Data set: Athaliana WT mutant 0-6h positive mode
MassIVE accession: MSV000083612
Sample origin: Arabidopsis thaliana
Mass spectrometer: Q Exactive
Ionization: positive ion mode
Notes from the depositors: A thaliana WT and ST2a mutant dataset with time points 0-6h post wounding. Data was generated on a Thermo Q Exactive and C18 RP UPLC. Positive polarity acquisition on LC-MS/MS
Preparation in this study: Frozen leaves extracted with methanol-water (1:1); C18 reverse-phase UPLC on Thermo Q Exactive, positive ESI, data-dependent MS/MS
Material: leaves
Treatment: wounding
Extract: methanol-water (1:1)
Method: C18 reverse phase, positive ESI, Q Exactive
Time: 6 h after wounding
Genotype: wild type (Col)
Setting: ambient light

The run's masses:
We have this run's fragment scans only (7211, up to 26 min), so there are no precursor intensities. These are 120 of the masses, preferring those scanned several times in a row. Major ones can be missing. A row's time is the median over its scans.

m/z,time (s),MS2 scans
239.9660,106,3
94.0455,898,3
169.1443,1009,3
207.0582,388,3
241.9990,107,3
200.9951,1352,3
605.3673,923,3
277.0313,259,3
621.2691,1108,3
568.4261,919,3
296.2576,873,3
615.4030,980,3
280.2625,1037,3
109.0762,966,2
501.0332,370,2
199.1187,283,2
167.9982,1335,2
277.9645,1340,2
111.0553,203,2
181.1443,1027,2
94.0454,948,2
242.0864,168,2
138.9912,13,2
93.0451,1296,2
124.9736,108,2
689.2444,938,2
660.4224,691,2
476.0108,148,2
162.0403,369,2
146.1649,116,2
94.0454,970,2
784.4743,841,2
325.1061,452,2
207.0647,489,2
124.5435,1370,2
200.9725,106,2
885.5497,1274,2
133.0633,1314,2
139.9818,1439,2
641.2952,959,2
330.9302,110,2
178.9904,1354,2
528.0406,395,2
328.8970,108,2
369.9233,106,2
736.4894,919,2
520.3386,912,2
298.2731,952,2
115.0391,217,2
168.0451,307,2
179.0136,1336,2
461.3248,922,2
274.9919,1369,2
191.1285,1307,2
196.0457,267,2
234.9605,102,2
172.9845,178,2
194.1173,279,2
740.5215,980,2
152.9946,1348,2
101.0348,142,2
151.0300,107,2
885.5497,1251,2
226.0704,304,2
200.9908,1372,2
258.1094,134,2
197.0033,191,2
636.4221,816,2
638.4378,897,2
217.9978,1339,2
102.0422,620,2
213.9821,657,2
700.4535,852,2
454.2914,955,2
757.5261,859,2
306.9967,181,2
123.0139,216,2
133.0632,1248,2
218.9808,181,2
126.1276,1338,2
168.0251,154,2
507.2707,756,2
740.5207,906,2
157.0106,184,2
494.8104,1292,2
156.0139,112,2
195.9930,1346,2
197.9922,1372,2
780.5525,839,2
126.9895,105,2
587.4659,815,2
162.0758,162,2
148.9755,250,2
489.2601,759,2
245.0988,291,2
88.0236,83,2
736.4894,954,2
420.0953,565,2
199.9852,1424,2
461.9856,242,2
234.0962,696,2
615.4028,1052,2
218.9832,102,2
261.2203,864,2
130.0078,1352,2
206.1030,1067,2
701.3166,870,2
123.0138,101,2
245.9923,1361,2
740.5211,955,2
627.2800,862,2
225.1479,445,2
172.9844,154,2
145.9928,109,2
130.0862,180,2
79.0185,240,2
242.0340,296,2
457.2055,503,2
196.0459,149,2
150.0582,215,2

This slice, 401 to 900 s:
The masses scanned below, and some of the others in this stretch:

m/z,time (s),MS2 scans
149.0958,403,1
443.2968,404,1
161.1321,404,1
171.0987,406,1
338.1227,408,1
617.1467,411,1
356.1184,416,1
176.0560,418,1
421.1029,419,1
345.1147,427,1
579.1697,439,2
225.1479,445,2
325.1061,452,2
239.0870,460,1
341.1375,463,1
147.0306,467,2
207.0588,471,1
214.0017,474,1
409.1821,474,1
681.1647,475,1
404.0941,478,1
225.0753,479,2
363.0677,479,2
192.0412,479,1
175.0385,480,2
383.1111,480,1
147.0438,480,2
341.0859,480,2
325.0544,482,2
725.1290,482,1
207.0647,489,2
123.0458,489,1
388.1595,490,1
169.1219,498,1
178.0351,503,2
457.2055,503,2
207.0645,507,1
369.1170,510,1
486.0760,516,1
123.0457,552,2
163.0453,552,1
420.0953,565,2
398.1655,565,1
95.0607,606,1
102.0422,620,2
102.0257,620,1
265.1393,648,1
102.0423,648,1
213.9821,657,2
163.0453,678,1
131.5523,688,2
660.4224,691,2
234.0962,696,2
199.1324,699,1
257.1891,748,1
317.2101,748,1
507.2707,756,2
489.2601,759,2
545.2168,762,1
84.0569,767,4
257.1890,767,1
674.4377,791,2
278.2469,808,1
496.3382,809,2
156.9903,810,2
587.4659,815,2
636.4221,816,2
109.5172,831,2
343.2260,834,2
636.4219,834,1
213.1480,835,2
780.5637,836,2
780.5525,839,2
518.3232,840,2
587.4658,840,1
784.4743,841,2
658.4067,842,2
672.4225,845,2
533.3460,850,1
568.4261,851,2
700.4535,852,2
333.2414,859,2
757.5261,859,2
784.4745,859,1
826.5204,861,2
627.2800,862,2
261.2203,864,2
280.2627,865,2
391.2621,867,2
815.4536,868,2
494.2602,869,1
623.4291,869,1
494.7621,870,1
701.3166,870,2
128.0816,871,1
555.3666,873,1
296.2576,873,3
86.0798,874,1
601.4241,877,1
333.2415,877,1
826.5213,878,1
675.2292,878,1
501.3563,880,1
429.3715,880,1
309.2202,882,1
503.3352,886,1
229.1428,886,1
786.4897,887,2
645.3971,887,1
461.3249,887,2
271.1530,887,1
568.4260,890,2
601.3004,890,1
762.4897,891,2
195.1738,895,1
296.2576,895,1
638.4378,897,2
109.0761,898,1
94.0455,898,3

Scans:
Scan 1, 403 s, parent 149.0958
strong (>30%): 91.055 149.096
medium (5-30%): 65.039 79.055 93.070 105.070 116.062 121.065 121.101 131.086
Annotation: Fragments: 121.101 C9H13+, 105.070 C8H9+, 93.070 C7H9+, 91.055 C7H7+. Ion formula C10H13O+; adduct and structure open. (p = 1.00)

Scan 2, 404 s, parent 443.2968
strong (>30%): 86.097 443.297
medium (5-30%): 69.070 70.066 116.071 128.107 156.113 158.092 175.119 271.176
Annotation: Fragments: 86.097 C5H12N+, 70.066 C4H8N+. Likely formula C20H38N6O5 ([M+H]+, ion C20H39N6O5+). (p = 0.99)

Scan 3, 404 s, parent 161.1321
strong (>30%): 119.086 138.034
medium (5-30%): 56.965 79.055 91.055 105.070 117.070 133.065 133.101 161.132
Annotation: Ion formula C12H17+; adduct and structure open. (p = 1.00)

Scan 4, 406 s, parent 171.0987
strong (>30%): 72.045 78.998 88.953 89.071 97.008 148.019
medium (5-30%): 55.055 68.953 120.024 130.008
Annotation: Best ion formula, uncertain: C7H16NaO3+. This ion alone may not settle the call. Much of the strong signal is not assigned to this ion.

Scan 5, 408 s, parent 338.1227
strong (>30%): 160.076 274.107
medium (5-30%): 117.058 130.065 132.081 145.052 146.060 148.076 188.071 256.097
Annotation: Fragment formulas: 274.107 C15H16NO4+, 160.076 C10H10NO+. Likely formula C16H19NO7 ([M+H]+, ion C16H20NO7+). (p = 0.95).
Structure candidates for C16H19NO7 [M+H]+, most likely first:
0.39 COc1cccc2[nH]cc(CC3(O)C(=O)OC(C(O)CO)C3O)c12
0.03 COc1cccc2c1c(CC(=O)O)cn2C1OC(CO)C(O)C1O (in silico)
0.58 none of these

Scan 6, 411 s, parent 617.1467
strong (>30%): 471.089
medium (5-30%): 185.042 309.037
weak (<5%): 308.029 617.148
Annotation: Fragment formulas: 471.089 C21H20NaO11+, 309.037 C15H10NaO6+, 185.042 C6H10NaO5+. Kaempferol-3-O-glucoside-7-O-rhamnoside, CC1OC(Oc2cc(O)c3c(=O)c(OC4OC(CO)C(O)C(O)C4O)c(-c4ccc(O)cc4)oc3c2)C(O)C(O)C1O or a close isomer (C27H30O15, [M+Na]+). (p = 0.95). Likely class: Flavonoids.
Structure candidates for C27H30O15 [M+Na]+, most likely first:
0.27 Kaempferol-3-O-glucoside-7-O-rhamnoside, CC1OC(Oc2cc(O)c3c(=O)c(OC4OC(CO)C(O)C(O)C4O)c(-c4ccc(O)cc4)oc3c2)C(O)C(O)C1O
0.11 kaempferol 3-O-rhamnoside-7-O-glucoside, CC1OC(Oc2c(-c3ccc(O)cc3)oc3cc(OC4OC(CO)C(O)C(O)C4O)cc(O)c3c2=O)C(O)C(O)C1O
0.03 CC1OC(Oc2cc(O)cc3oc(-c4ccc(O)cc4)c(OC4OC(CO)C(O)C(O)C4O)c(=O)c23)C(O)C(O)C1O
0.59 none of these

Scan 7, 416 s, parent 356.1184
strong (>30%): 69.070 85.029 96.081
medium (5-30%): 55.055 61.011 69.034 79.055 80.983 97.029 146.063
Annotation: Assigned ions: 96.081 C6H10N+, 85.029 C4H5O2+, 69.070 C5H9+. Likely formula C13H25NO6S2 ([M+H]+, ion C13H26NO6S2+). (p = 0.95). Likely class: Organooxygen compounds.
Structure candidates for C13H25NO6S2 [M+H]+, most likely first:
0.54 5-Methylthiopentyldesulfoglucosinolate, CSCCCCCC(=NO)SC1OC(CO)C(O)C(O)C1O
0.04 C[S+]([O-])CCCCCC(=N)SC1OC(CO)C(O)C(O)C1O
0.42 none of these

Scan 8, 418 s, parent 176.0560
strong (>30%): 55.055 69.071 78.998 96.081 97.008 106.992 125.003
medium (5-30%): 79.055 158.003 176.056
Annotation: Fragment formulas: 96.081 C6H10N+, 79.055 C6H7+, 69.071 C5H9+, 55.055 C4H7+. Best ion formula, uncertain: C7H14NS2+. Much of the strong signal is not assigned to this ion.

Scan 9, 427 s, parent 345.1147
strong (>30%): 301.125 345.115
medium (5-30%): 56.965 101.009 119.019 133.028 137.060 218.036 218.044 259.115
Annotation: Mass differences fit C3H2O3 to 259.115. No confident formula. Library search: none.

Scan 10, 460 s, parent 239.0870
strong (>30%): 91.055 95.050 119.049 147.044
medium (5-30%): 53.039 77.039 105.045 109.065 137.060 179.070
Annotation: Low-mass fragments fit 105.045 C6H5N2+, 95.050 C6H7O+, 91.055 C7H7+, 77.039 C6H5+, 53.039 C4H5+. No confident formula. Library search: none.

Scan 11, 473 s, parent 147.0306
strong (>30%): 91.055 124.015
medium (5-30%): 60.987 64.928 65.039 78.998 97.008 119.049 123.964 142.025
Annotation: No confident formula. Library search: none.

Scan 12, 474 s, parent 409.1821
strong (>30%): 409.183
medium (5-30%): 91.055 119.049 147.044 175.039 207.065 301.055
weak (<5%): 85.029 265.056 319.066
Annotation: Low-mass fragments fit 91.055 C7H7+, 85.029 C4H5O2+. No confident formula. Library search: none.

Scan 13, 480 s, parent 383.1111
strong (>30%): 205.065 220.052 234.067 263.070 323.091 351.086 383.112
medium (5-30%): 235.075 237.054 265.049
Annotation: Mass differences fit CH4O to 351.086, C2H4O2 to 323.091, C6H10O4 to 237.054. Fragment formulas: 351.086 C20H15O6+, 323.091 C19H15O5+, 263.070 C17H11O3+. Likely formula C21H18O7 ([M+H]+, ion C21H19O7+). (p = 0.75)

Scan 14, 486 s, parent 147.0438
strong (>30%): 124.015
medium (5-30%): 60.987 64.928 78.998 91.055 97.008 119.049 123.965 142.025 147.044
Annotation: Fragments: 119.049 C8H7O+, 91.055 C7H7+. Ion formula C9H7O2+; adduct and structure open. Much of the strong signal is not assigned to this ion.

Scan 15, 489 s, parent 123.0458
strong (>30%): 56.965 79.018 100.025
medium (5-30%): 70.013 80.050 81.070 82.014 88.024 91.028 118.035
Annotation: Low-mass fragments fit 79.018 C5H3O+. No confident formula. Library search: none.

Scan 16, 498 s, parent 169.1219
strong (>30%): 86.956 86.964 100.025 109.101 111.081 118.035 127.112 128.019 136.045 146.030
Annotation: Mass differences fit C2H2O to 127.112, C2H4O2 to 109.101. Ion formula C10H17O2+; adduct and structure open. Much of the strong signal is not assigned to this ion.

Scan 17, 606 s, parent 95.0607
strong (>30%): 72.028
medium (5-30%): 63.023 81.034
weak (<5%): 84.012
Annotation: Low-mass fragments fit 63.023 C5H3+. No confident formula. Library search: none.

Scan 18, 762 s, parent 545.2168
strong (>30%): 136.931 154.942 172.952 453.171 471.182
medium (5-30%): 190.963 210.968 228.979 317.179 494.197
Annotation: No confident formula. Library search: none.

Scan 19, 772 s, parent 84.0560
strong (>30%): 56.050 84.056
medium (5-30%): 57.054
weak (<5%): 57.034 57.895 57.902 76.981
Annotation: Low-mass fragments fit 56.050 C3H6N+. Formula candidates: C3H6N3+ 0.09. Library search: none.

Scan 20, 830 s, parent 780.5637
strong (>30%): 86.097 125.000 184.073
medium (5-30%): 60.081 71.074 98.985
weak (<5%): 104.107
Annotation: Low-mass fragments fit 86.097 C5H12N+, 60.081 C3H10N+. No confident formula. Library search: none.

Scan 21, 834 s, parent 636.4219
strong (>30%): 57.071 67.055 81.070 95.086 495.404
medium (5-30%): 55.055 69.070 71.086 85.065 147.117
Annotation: Mass differences fit C2H8NO4P to 495.404. Fragments: 495.404 C30H55O5+, 95.086 C7H11+, 81.070 C6H9+, 71.086 C5H11+, 67.055 C5H7+, 57.071 C4H9+. A weak lead: PE 27:1;O, C32H62NO9P, [M+H]+. (p = 0.94)

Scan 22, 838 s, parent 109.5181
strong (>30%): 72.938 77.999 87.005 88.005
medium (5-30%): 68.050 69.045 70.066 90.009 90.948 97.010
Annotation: No confident formula. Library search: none.

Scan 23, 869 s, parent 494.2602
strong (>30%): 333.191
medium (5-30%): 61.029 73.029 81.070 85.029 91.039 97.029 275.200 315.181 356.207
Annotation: Low-mass fragments fit 97.029 C5H5O2+, 91.039 C3H7O3+, 85.029 C4H5O2+, 73.029 C3H5O2+, 61.029 C2H5O2+. Formula candidates: C22H40NO11+ 0.22. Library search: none.

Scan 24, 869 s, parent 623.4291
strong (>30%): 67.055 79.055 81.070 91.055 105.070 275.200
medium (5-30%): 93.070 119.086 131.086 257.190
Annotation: Best ion formula, uncertain: C39H59O6+. This ion alone may not settle the call. (p = 0.68)

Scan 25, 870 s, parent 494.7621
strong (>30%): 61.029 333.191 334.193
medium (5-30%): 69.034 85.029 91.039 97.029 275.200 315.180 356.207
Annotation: Low-mass fragments fit 97.029 C5H5O2+, 91.039 C3H7O3+, 85.029 C4H5O2+, 69.034 C4H5O+, 61.029 C2H5O2+. No confident formula. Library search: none.

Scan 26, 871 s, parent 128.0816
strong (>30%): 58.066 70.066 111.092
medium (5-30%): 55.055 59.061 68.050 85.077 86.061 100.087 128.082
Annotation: Mass differences fit CO to 100.087. Assigned product ions: 70.066 C4H8N+, 58.066 C3H8N+. Best ion formula, uncertain: C5H10N3O+. (p = 0.80)

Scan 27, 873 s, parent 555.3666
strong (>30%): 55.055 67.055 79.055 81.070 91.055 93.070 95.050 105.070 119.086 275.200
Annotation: Fragments: 275.200 C18H27O2+, 105.070 C8H9+, 91.055 C7H7+, 81.070 C6H9+, 79.055 C6H7+, 67.055 C5H7+. Ion formula C34H51O6+; adduct and structure open. (p = 0.98)

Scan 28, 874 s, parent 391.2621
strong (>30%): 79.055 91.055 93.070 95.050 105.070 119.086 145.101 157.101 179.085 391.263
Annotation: Fragment formulas: 119.086 C9H11+, 105.070 C8H9+, 93.070 C7H9+, 91.055 C7H7+. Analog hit: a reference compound | CC1(O)CCC2C3CC(O)C4=CC(O)CCC4(C)C3(F)C(O)CC21C | [M+H-H2O]+ | delta +54.0470 | +C4H6. 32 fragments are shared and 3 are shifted. Ion formula C24H36FO3+. The scaffold is a hypothesis.

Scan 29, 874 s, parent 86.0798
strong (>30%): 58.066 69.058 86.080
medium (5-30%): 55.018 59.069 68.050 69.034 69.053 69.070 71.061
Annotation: Mass differences fit NH3 to 69.053. No confident formula. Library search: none.

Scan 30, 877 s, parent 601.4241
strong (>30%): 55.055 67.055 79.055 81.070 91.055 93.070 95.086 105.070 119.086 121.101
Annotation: Fragment formulas: 91.055 C7H7+, 67.055 C5H7+. Ion formula C40H57O4+; adduct and structure open. (p = 0.99) Likely class: Prenol lipids.

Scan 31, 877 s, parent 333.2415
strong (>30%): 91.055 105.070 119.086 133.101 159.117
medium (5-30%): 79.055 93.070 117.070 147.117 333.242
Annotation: Assigned product ions: 133.101 C10H13+, 105.070 C8H9+, 91.055 C7H7+. Ion formula C21H33O3+; adduct and structure open. (p = 0.99)

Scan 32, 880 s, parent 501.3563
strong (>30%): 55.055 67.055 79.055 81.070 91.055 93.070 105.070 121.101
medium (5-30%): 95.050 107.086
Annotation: Peaks explained: 81.070 C6H9+, 79.055 C6H7+, 67.055 C5H7+. The ion is best explained as C31H49O5+.

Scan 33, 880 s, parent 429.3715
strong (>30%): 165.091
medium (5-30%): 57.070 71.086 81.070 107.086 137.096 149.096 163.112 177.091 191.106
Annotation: Assigned ions: 177.091 C11H13O2+, 165.091 C10H13O2+, 163.112 C11H15O+, 149.096 C10H13O+, 137.096 C9H13O+, 57.070 C4H9+. Ion formula C29H49O2+; adduct and structure open. (p = 0.98). Likely class: Prenol lipids.
Structure candidates for C29H48O2 [M+H]+, most likely first:
0.26 Cc1c(C)c2c(c(C)c1O)CCC(C)(C=CCC(C)CCCC(C)CCCC(C)C)O2
0.74 none of these

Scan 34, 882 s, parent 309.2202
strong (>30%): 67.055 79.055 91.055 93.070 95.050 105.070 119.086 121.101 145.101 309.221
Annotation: Fragments: 105.070 C8H9+, 91.055 C7H7+. Ion formula C22H29O+; adduct and structure open. (p = 0.97)

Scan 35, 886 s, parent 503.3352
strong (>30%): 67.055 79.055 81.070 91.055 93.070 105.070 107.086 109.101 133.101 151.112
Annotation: Fragments: 81.070 C6H9+, 79.055 C6H7+, 67.055 C5H7+. Ion formula C30H47O6+; adduct and structure open. (p = 0.99)

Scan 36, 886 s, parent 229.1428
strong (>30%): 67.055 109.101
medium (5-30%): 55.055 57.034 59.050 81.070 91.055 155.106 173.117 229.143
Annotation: Peaks explained: 109.101 C8H13+, 81.070 C6H9+, 67.055 C5H7+, 55.055 C4H7+. Likely formula C12H20O4 ([M+H]+, ion C12H21O4+). (p = 0.94)

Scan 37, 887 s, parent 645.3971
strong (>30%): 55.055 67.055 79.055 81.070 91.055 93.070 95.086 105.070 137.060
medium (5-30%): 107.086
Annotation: Low-mass fragments fit 93.070 C7H9+, 91.055 C7H7+, 81.070 C6H9+, 79.055 C6H7+, 67.055 C5H7+. Formula candidates: C37H57O9+ 0.32. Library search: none. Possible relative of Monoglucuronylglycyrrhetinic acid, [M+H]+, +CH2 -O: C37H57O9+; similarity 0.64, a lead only.

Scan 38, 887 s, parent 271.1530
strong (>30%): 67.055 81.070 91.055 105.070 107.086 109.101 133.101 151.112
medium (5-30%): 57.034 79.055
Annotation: Assigned ions: 133.101 C10H13+, 67.055 C5H7+. Ion formula C14H23O5+; adduct and structure open. (p = 0.99)

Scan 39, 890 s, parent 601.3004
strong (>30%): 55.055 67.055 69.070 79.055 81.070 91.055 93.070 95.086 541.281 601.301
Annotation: Mass differences fit C2H4O2 to 541.281. Low-mass fragments fit 95.086 C7H11+, 91.055 C7H7+, 81.070 C6H9+, 79.055 C6H7+, 67.055 C5H7+. Formula candidates: C34H41N4O6+ 0.22. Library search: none.

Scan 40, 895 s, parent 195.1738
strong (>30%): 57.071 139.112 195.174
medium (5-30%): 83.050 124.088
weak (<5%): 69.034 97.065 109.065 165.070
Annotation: Assigned product ions: 139.112 C9H15O+, 83.050 C5H7O+, 69.034 C4H5O+, 57.071 C4H9+. Likely formula C13H22O ([M+H]+, ion C13H23O+). (p = 0.91)

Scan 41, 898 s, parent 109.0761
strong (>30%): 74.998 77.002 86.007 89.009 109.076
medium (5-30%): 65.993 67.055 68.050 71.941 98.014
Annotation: Ion formula C6H9N2+; adduct and structure open. May be an in-source fragment. Much of the strong signal is not assigned to this ion.

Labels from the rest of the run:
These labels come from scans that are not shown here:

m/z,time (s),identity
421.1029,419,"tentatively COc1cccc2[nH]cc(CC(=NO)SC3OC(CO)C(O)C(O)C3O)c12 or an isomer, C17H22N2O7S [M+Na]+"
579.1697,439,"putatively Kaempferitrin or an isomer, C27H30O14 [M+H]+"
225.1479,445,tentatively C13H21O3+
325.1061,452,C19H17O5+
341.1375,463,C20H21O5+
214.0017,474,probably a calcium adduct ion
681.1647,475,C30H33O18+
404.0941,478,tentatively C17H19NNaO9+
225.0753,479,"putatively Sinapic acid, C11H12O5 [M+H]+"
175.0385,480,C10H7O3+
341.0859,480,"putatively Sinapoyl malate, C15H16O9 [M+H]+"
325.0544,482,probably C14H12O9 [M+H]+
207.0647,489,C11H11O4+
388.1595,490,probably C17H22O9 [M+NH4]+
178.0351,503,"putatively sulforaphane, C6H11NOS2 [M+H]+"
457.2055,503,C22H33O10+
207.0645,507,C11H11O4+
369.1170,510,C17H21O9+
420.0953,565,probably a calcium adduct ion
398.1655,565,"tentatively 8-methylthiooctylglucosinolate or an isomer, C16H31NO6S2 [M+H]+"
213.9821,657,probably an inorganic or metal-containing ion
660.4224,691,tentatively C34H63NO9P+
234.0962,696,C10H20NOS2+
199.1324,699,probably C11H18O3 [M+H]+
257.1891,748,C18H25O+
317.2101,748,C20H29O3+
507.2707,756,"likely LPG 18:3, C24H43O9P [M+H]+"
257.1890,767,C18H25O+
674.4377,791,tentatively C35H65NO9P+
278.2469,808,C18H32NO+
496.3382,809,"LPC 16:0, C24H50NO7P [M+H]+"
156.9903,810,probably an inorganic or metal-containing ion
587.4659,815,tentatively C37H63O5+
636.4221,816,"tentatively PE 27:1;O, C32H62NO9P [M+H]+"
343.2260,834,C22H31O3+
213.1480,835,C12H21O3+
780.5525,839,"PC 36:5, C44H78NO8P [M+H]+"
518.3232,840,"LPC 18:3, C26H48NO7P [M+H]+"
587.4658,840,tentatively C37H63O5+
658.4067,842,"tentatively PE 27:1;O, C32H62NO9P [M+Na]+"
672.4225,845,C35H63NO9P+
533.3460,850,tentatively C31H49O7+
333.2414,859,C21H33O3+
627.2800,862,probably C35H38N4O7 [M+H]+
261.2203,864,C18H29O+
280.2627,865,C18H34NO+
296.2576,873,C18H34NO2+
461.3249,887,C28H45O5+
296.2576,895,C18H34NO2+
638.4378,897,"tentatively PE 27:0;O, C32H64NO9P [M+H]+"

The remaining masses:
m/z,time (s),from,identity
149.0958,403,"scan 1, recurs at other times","C10H13O+ (perhaps background, or a peak's tail)"
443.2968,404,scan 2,probably C20H38N6O5 [M+H]+
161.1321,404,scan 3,C12H17+
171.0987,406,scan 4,tentatively C7H16NaO3+ (the spectrum may be mixed)
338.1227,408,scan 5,probably C16H19NO7 [M+H]+
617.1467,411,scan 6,"Kaempferol-3-O-glucoside-7-O-rhamnoside or an isomer, C27H30O15 [M+Na]+"
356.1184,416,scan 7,probably C13H25NO6S2 [M+H]+
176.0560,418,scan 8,tentatively C7H14NS2+ (the spectrum may be mixed)
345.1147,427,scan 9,unlabelled
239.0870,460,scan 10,unlabelled
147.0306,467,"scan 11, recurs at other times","unlabelled (perhaps background, or a peak's tail)"
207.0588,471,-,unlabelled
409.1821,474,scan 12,unlabelled
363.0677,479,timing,probably [M+Na]+ of the molecule that gives 341.0859 (putatively Sinapoyl malate)
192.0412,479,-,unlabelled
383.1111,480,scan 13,probably C21H18O7 [M+H]+
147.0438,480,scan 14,probably C9H7O2+ (the spectrum may be mixed)
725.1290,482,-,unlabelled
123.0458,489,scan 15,unlabelled
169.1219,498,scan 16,probably C10H17O2+ (the spectrum may be mixed)
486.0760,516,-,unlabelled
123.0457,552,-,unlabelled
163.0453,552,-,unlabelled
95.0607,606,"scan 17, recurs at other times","unlabelled (perhaps background, or a peak's tail)"
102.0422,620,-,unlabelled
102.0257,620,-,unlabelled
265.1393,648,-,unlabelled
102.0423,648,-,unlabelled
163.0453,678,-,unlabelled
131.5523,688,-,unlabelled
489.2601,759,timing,probably [M+H-H2O]+ of the molecule that gives 507.2707 (likely LPG 18:3)
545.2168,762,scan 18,unlabelled
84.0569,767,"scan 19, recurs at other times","unlabelled (perhaps background, or a peak's tail)"
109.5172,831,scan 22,unlabelled
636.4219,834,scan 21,"tentatively PE 27:1;O, C32H62NO9P [M+H]+"
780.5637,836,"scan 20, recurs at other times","unlabelled (perhaps background, or a peak's tail)"
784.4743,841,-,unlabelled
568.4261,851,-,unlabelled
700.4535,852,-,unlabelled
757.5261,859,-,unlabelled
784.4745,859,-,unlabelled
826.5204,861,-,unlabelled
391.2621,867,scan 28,C24H36FO3+
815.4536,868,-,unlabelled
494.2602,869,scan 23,unlabelled
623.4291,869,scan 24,tentatively C39H59O6+
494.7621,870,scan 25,unlabelled
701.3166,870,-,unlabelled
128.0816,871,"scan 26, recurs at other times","tentatively C5H10N3O+ (perhaps background, or a peak's tail)"
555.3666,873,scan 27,C34H51O6+
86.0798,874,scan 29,unlabelled
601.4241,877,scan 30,C40H57O4+
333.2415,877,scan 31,C21H33O3+
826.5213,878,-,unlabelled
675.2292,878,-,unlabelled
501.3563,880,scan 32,C31H49O5+
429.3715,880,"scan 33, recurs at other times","C29H49O2+ (perhaps background, or a peak's tail)"
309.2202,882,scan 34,C22H29O+
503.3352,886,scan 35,C30H47O6+
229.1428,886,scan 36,probably C12H20O4 [M+H]+
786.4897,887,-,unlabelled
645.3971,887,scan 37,unlabelled
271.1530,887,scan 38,C14H23O5+
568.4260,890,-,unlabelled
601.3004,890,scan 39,unlabelled
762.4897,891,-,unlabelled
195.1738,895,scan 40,probably C13H22O [M+H]+
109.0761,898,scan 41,probably C6H9N2+ (the spectrum may be mixed)
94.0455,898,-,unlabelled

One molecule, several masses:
- At 480 s, 2 masses probably come from one molecule, putatively Sinapoyl malate (C15H16O9): 341.0859 [M+H]+ and 363.0677 [M+Na]+.
- At 756 s, 2 masses probably come from one molecule, likely LPG 18:3 (C24H43O9P): 507.2707 [M+H]+ and 489.2601 [M+H-H2O]+.